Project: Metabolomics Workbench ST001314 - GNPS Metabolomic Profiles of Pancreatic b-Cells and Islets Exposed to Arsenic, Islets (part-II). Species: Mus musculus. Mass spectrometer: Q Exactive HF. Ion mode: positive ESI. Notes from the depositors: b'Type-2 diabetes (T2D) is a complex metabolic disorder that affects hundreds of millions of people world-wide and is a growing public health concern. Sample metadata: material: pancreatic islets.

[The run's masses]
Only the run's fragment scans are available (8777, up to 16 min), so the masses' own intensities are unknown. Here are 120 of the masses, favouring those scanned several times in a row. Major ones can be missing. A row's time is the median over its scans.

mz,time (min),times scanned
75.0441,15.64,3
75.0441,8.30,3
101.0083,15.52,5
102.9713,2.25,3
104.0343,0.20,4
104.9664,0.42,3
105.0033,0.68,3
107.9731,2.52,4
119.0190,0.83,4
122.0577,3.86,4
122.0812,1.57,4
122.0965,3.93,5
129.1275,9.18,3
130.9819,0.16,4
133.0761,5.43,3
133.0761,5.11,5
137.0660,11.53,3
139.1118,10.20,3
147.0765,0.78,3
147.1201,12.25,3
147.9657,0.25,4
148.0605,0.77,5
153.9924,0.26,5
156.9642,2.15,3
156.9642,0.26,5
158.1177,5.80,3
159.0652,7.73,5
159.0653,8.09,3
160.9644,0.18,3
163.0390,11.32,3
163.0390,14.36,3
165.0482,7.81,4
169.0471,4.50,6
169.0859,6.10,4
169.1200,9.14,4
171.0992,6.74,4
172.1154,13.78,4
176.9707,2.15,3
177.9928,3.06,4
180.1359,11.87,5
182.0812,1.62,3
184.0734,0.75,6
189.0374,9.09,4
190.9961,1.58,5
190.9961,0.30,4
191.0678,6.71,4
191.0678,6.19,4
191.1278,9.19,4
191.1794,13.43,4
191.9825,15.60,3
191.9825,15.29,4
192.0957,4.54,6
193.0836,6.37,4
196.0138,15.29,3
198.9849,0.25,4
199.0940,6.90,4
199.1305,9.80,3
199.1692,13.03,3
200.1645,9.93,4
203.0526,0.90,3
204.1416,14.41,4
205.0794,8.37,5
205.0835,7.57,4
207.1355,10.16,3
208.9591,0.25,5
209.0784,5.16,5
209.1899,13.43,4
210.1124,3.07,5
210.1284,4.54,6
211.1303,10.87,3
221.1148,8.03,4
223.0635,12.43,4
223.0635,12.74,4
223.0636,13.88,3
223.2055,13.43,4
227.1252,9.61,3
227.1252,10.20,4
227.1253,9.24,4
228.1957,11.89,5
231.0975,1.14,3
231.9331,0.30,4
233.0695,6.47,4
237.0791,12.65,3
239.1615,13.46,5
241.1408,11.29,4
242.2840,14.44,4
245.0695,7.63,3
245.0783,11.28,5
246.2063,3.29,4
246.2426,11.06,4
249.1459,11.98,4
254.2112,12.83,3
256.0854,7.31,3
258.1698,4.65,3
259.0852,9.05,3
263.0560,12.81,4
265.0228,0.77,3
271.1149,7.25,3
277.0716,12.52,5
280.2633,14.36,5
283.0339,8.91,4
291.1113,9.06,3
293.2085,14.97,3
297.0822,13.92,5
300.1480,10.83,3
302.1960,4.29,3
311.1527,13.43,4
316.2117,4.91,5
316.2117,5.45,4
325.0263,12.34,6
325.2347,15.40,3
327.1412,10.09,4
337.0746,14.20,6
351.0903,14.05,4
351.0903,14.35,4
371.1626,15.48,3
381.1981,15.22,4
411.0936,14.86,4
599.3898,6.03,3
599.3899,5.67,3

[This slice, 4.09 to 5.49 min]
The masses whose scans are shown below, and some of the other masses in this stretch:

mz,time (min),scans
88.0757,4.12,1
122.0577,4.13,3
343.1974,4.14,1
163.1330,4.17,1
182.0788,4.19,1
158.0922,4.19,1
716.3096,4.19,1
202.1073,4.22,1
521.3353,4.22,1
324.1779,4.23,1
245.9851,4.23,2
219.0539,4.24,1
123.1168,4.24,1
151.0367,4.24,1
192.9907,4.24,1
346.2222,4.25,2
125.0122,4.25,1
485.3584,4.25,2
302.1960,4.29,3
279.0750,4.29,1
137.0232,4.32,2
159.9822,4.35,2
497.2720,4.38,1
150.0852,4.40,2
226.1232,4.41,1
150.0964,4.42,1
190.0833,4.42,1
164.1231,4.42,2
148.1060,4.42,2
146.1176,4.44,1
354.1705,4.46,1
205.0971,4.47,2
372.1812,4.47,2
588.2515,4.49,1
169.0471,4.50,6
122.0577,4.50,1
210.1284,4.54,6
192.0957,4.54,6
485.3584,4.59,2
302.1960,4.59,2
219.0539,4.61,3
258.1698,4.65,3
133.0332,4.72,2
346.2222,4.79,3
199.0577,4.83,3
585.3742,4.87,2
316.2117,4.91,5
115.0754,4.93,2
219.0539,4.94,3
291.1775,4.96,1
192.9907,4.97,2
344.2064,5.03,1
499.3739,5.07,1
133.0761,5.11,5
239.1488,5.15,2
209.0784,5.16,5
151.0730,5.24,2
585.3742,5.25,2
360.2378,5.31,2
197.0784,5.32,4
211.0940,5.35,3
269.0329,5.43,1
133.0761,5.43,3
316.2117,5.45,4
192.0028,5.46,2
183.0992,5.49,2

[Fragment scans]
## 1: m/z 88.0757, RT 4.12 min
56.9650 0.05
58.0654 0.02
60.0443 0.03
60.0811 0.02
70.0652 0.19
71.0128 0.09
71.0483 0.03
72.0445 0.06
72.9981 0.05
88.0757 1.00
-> Ion C4H10NO+, likely [M+H]+ of C4H9NO; structure open. Confidence 0.99.
Candidates for C4H9NO [M+H]+, with the chance of each:
  Dimethylacetamide, CC(=O)N(C)C: 0.31
  Isobutyramide, CC(C)C(N)=O: 0.06
  other: 0.63
Assigned peaks:
  58.0654 C3H8N+ (loss of CH2O)
  60.0443 C2H6NO+ (loss of C2H4)
  60.0811 C3H10N+ (loss of CO)
  70.0652 C4H8N+ (loss of H2O)
  71.0483 C4H7O+ (loss of NH3)
  72.0445 C3H6NO+ (loss of CH4)
  88.0757 C4H10NO+ precursor

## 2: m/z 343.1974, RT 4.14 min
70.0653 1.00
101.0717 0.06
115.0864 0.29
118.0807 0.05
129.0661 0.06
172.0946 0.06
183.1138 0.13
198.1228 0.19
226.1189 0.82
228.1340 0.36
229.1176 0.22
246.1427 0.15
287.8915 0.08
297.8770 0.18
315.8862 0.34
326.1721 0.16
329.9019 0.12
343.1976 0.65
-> [M+H]+ of C15H26N4O5; probably Pro-Gln-Val, CC(C)C(NC(=O)C(CCC(N)=O)NC(=O)C1CCCN1)C(=O)O or a near isomer. Confidence 0.72.
Assigned peaks:
  70.0653 C4H8N+
  101.0717 C4H9N2O+
  115.0864 C5H11N2O+
  129.0661 C5H9N2O2+
  198.1228 C9H16N3O2+
  226.1189 C10H16N3O3+
  228.1340 C10H18N3O3+
  229.1176 C10H17N2O4+
  343.1976 C15H27N4O5+ precursor

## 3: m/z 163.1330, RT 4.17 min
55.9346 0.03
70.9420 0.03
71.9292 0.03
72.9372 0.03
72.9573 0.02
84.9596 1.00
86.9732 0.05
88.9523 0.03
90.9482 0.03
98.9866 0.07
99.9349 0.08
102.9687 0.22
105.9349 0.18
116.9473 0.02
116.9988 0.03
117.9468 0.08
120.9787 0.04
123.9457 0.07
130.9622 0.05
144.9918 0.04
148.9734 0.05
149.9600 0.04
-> Reads as inorganic or metal-containing ion. Confidence 0.80.

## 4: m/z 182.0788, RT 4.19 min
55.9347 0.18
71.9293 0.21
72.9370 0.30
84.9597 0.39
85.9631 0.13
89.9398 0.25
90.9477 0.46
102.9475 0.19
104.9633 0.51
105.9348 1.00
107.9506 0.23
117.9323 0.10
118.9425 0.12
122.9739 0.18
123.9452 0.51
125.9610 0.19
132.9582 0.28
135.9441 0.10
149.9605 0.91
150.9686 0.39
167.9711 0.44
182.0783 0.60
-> Reads as inorganic or metal-containing ion. Confidence 0.80.

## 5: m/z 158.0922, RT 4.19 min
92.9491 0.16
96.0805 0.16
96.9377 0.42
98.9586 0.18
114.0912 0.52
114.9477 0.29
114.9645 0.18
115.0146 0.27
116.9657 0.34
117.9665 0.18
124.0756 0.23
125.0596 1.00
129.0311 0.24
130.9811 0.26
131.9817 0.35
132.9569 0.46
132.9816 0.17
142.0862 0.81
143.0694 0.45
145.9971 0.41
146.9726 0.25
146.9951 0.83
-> No confident formula. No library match.

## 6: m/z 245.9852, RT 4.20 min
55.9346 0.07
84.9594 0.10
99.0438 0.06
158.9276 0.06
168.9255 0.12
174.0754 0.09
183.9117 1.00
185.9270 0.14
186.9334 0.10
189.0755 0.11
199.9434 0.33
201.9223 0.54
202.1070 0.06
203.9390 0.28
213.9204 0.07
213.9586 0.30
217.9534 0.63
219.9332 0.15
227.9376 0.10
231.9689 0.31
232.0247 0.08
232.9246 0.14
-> Reads as inorganic or metal-containing ion. Confidence 0.80.

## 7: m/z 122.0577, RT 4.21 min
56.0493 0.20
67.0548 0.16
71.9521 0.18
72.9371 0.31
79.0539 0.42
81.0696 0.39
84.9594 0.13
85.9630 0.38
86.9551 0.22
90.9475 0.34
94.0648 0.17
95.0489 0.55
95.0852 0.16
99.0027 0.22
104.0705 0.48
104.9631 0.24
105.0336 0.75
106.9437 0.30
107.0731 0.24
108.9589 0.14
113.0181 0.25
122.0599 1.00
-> Ion formula probably C5H9NNaO+. This ion alone may not settle the call.

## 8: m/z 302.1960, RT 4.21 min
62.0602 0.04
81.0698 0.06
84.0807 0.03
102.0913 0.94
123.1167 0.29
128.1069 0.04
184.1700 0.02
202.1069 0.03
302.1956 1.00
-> Tentatively CC1(C)CC(OC(=O)CCC(=O)O)CC(C)(C)N1CCO (C15H27NO5, [M+H]+). Confidence 0.66.
Candidates for C15H27NO5 [M+H]+, with the chance of each:
  CC1(C)CC(OC(=O)CCC(=O)O)CC(C)(C)N1CCO: 0.66
  CC1(C)CC(O)CC(C)(C)N1CCOC(=O)CCC(=O)O: 0.05
  CCON1C(C)(C)CC(OC(=O)CCC(=O)O)CC1(C)C: 0.04
  CC(O)N1C(C)(C)CC(OC(=O)CCC(=O)O)CC1(C)C: 0.03
  other: 0.22
Assigned peaks:
  62.0602 C2H8NO+
  81.0698 C6H9+
  102.0913 C5H12NO+
  123.1167 C9H15+
  128.1069 C7H14NO+
  302.1956 C15H28NO5+ precursor

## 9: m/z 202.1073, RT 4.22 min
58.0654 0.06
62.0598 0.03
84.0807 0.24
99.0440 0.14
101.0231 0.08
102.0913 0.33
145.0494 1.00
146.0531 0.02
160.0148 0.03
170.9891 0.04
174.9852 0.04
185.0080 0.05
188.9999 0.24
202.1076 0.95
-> Ion formula probably C9H16NO4+. May be an in-source fragment. Confidence 0.87.
Assigned peaks:
  58.0654 C3H8N+
  84.0807 C5H10N+
  99.0440 C5H7O2+
  101.0231 C4H5O3+
  102.0913 C5H12NO+
  145.0494 C6H9O4+ (loss of C3H7N)
  202.1076 C9H16NO4+ precursor

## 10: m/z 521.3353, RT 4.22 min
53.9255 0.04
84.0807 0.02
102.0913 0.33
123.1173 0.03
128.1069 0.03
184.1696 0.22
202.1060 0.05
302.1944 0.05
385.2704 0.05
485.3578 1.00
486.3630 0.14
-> Neutral losses: HCl to 485.3578. No confident formula. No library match.

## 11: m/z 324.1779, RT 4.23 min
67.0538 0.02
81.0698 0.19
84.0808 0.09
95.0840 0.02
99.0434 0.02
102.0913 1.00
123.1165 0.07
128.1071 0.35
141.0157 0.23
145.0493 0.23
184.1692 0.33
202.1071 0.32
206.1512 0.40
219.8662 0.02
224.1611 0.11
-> Appears at about the same time as scan 8, and the two masses fit one molecule, C15H27NO5, as [M+H]+ there and [M+Na]+ here. Going by this scan only: Tentative formulas, best first: C15H27NNaO5+, score 0.09. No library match.

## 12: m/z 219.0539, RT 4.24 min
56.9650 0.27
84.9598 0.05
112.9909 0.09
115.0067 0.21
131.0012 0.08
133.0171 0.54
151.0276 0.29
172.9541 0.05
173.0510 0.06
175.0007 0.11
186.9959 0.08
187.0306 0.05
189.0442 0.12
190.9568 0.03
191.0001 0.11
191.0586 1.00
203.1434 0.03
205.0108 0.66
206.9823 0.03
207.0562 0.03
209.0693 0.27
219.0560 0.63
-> Probably not a sample metabolite as such: calcium adduct ion, CaC7H15O5+. Confidence 0.96.

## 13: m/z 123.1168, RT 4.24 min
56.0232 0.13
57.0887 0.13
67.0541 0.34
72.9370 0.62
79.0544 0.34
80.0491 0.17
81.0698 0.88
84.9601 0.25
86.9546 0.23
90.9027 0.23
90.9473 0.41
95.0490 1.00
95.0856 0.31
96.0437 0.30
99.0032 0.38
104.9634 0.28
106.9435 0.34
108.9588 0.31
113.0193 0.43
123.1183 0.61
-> Ion formula probably C9H15+. May be an in-source fragment.

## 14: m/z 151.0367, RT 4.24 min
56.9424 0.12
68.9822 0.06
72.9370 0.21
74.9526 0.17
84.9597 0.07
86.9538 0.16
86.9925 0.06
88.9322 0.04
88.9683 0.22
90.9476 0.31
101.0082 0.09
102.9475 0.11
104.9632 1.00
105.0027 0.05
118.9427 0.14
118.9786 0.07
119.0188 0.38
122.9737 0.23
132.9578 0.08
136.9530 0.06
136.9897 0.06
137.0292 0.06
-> Reads as inorganic or metal-containing ion. Confidence 0.80.

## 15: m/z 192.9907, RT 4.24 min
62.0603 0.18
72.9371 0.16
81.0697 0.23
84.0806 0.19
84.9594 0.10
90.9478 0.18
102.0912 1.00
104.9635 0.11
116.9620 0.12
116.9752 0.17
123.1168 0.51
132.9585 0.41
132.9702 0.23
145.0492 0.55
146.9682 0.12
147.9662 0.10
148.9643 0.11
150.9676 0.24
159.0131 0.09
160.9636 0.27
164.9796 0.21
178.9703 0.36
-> Reads as inorganic or metal-containing ion. Confidence 0.80.

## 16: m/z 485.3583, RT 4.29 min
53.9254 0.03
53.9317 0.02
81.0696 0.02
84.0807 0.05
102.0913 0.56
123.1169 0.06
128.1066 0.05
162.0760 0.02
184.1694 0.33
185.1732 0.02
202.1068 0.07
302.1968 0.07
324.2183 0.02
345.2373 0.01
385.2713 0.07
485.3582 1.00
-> Ion C26H49N2O6+, likely [M+H]+ of C26H48N2O6; structure open. Confidence 0.97. Class: Piperidines.
Candidates for C26H48N2O6 [M+H]+, with the chance of each:
  CC1(C)CC(OC(=O)CCC(=O)OC2CC(C)(C)N(CCO)C(C)(C)C2)CC(C)(C)N1CCO: 0.49
  CCON1C(C)(C)CC(OC(=O)CCC(=O)OC2CC(C)(C)N(OCC)C(C)(C)C2)CC1(C)C: 0.05
  other: 0.46
Assigned peaks:
  84.0807 C5H10N+
  102.0913 C5H12NO+
  123.1169 C9H15+
  128.1066 C7H14NO+
  184.1694 C11H22NO+
  202.1068 C9H16NO4+
  302.1968 C15H28NO5+
  485.3582 C26H49N2O6+ precursor

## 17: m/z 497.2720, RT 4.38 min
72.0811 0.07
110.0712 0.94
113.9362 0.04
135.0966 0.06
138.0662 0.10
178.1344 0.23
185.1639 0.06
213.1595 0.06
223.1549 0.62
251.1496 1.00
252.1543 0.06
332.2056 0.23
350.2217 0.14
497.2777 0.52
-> No confident formula. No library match.

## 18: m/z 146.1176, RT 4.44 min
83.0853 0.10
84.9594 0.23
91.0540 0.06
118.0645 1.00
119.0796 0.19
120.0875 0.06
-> Ion formula probably C7H16NO2+.

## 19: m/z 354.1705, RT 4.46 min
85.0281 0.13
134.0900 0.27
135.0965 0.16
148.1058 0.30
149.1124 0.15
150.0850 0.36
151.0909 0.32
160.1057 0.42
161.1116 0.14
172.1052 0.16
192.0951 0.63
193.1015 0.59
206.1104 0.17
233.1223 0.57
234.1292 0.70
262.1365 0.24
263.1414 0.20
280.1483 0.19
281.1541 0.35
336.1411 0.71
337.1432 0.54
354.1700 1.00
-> Neutral losses: NH3 to 337.1432, C8H13NO5 to 151.0909. No confident formula. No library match.

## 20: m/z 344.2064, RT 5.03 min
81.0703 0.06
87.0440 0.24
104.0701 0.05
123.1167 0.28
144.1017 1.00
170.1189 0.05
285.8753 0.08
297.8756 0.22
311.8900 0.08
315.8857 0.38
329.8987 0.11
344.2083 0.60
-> Ion formula probably C17H30NO6+. Confidence 0.50.
Candidates for C17H29NO6 [M+H]+, with the chance of each:
  CC(=O)OCCN1C(C)(C)CC(OC(=O)CCC(=O)O)CC1(C)C (in silico): 0.13
  other: 0.87
Assigned peaks:
  81.0703 C6H9+
  87.0440 C4H7O2+
  104.0701 C4H10NO2+
  123.1167 C9H15+
  144.1017 C7H14NO2+
  344.2083 C17H30NO6+ precursor

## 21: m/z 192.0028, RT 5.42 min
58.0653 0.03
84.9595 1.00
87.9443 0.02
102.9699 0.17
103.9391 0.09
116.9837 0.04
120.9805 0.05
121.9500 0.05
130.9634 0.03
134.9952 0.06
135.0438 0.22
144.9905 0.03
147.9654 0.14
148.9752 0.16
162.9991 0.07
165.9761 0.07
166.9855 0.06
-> Reads as inorganic or metal-containing ion. Confidence 0.80.

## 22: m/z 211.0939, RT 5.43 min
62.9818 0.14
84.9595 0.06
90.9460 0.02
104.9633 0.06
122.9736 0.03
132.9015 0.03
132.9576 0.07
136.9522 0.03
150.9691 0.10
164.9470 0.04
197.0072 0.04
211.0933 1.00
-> Reads as inorganic or metal-containing ion. Confidence 0.80.

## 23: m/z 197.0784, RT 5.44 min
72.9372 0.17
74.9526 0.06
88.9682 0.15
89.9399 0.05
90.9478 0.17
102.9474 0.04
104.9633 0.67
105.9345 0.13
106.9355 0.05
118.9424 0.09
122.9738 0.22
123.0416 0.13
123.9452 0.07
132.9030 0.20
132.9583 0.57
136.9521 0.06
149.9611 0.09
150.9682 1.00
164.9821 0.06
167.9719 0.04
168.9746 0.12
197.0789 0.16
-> Reads as inorganic or metal-containing ion. Confidence 0.80.

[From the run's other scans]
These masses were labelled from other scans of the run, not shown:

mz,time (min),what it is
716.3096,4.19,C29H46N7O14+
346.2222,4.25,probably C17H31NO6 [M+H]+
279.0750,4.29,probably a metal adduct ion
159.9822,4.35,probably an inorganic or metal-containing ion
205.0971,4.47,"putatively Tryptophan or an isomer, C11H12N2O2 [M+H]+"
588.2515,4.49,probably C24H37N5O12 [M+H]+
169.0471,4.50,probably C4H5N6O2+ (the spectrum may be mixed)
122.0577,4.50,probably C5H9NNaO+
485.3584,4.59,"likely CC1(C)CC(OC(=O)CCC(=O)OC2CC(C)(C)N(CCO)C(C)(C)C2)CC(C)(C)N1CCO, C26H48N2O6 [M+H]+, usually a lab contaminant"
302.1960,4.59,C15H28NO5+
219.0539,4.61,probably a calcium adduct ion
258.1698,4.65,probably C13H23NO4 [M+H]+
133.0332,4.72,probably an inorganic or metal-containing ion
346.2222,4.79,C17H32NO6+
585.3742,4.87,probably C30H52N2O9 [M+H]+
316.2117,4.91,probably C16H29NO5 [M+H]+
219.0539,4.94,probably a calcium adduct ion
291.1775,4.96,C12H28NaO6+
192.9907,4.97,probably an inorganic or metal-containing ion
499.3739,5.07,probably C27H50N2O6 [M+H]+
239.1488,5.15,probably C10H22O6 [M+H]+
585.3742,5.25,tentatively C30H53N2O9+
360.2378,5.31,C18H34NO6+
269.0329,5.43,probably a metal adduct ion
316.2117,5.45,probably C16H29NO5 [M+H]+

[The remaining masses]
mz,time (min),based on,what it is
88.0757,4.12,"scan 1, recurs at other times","probably C4H9NO [M+H]+ (perhaps background, or a peak's tail)"
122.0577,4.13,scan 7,tentatively C5H9NNaO+
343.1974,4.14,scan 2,"likely Pro-Gln-Val or an isomer, C15H26N4O5 [M+H]+"
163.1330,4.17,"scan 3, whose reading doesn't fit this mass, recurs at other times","unlabelled (perhaps background, or a peak's tail)"
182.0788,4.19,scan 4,probably an inorganic or metal-containing ion
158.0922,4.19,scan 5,unlabelled
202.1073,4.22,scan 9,tentatively C9H16NO4+
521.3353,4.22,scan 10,unlabelled
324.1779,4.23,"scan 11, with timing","probably [M+Na]+ of the molecule that gives 302.1960 (tentatively CC1(C)CC(OC(=O)CCC(=O)O)CC(C)(C)N1CCO), usually a lab contaminant"
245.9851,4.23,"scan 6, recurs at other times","probably an inorganic or metal-containing ion (perhaps background, or a peak's tail)"
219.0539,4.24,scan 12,probably a calcium adduct ion
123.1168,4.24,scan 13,tentatively C9H15+
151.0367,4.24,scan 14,probably an inorganic or metal-containing ion
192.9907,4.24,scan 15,probably an inorganic or metal-containing ion
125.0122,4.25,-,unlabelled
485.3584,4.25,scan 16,probably C26H48N2O6 [M+H]+
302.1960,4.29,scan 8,"tentatively CC1(C)CC(OC(=O)CCC(=O)O)CC(C)(C)N1CCO, C15H27NO5 [M+H]+, usually a lab contaminant"
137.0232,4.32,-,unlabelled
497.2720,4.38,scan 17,unlabelled
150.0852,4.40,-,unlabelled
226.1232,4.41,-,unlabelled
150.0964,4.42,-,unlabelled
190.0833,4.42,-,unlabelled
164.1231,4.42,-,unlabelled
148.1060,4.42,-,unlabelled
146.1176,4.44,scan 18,tentatively C7H16NO2+
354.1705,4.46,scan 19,unlabelled
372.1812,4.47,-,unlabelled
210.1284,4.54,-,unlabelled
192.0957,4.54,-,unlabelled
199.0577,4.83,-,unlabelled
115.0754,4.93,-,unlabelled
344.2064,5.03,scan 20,tentatively C17H30NO6+
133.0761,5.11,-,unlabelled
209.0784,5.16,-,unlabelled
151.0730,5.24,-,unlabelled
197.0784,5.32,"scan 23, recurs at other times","probably an inorganic or metal-containing ion (perhaps background, or a peak's tail)"
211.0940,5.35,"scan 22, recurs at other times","probably an inorganic or metal-containing ion (perhaps background, or a peak's tail)"
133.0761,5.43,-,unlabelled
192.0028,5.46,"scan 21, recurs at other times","probably an inorganic or metal-containing ion (perhaps background, or a peak's tail)"
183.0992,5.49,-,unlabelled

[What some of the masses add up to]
- At 4.29 min, 2 masses probably come from one molecule, tentatively CC1(C)CC(OC(=O)CCC(=O)O)CC(C)(C)N1CCO (C15H27NO5), usually a lab contaminant: 302.1960 [M+H]+ and 324.1779 [M+Na]+.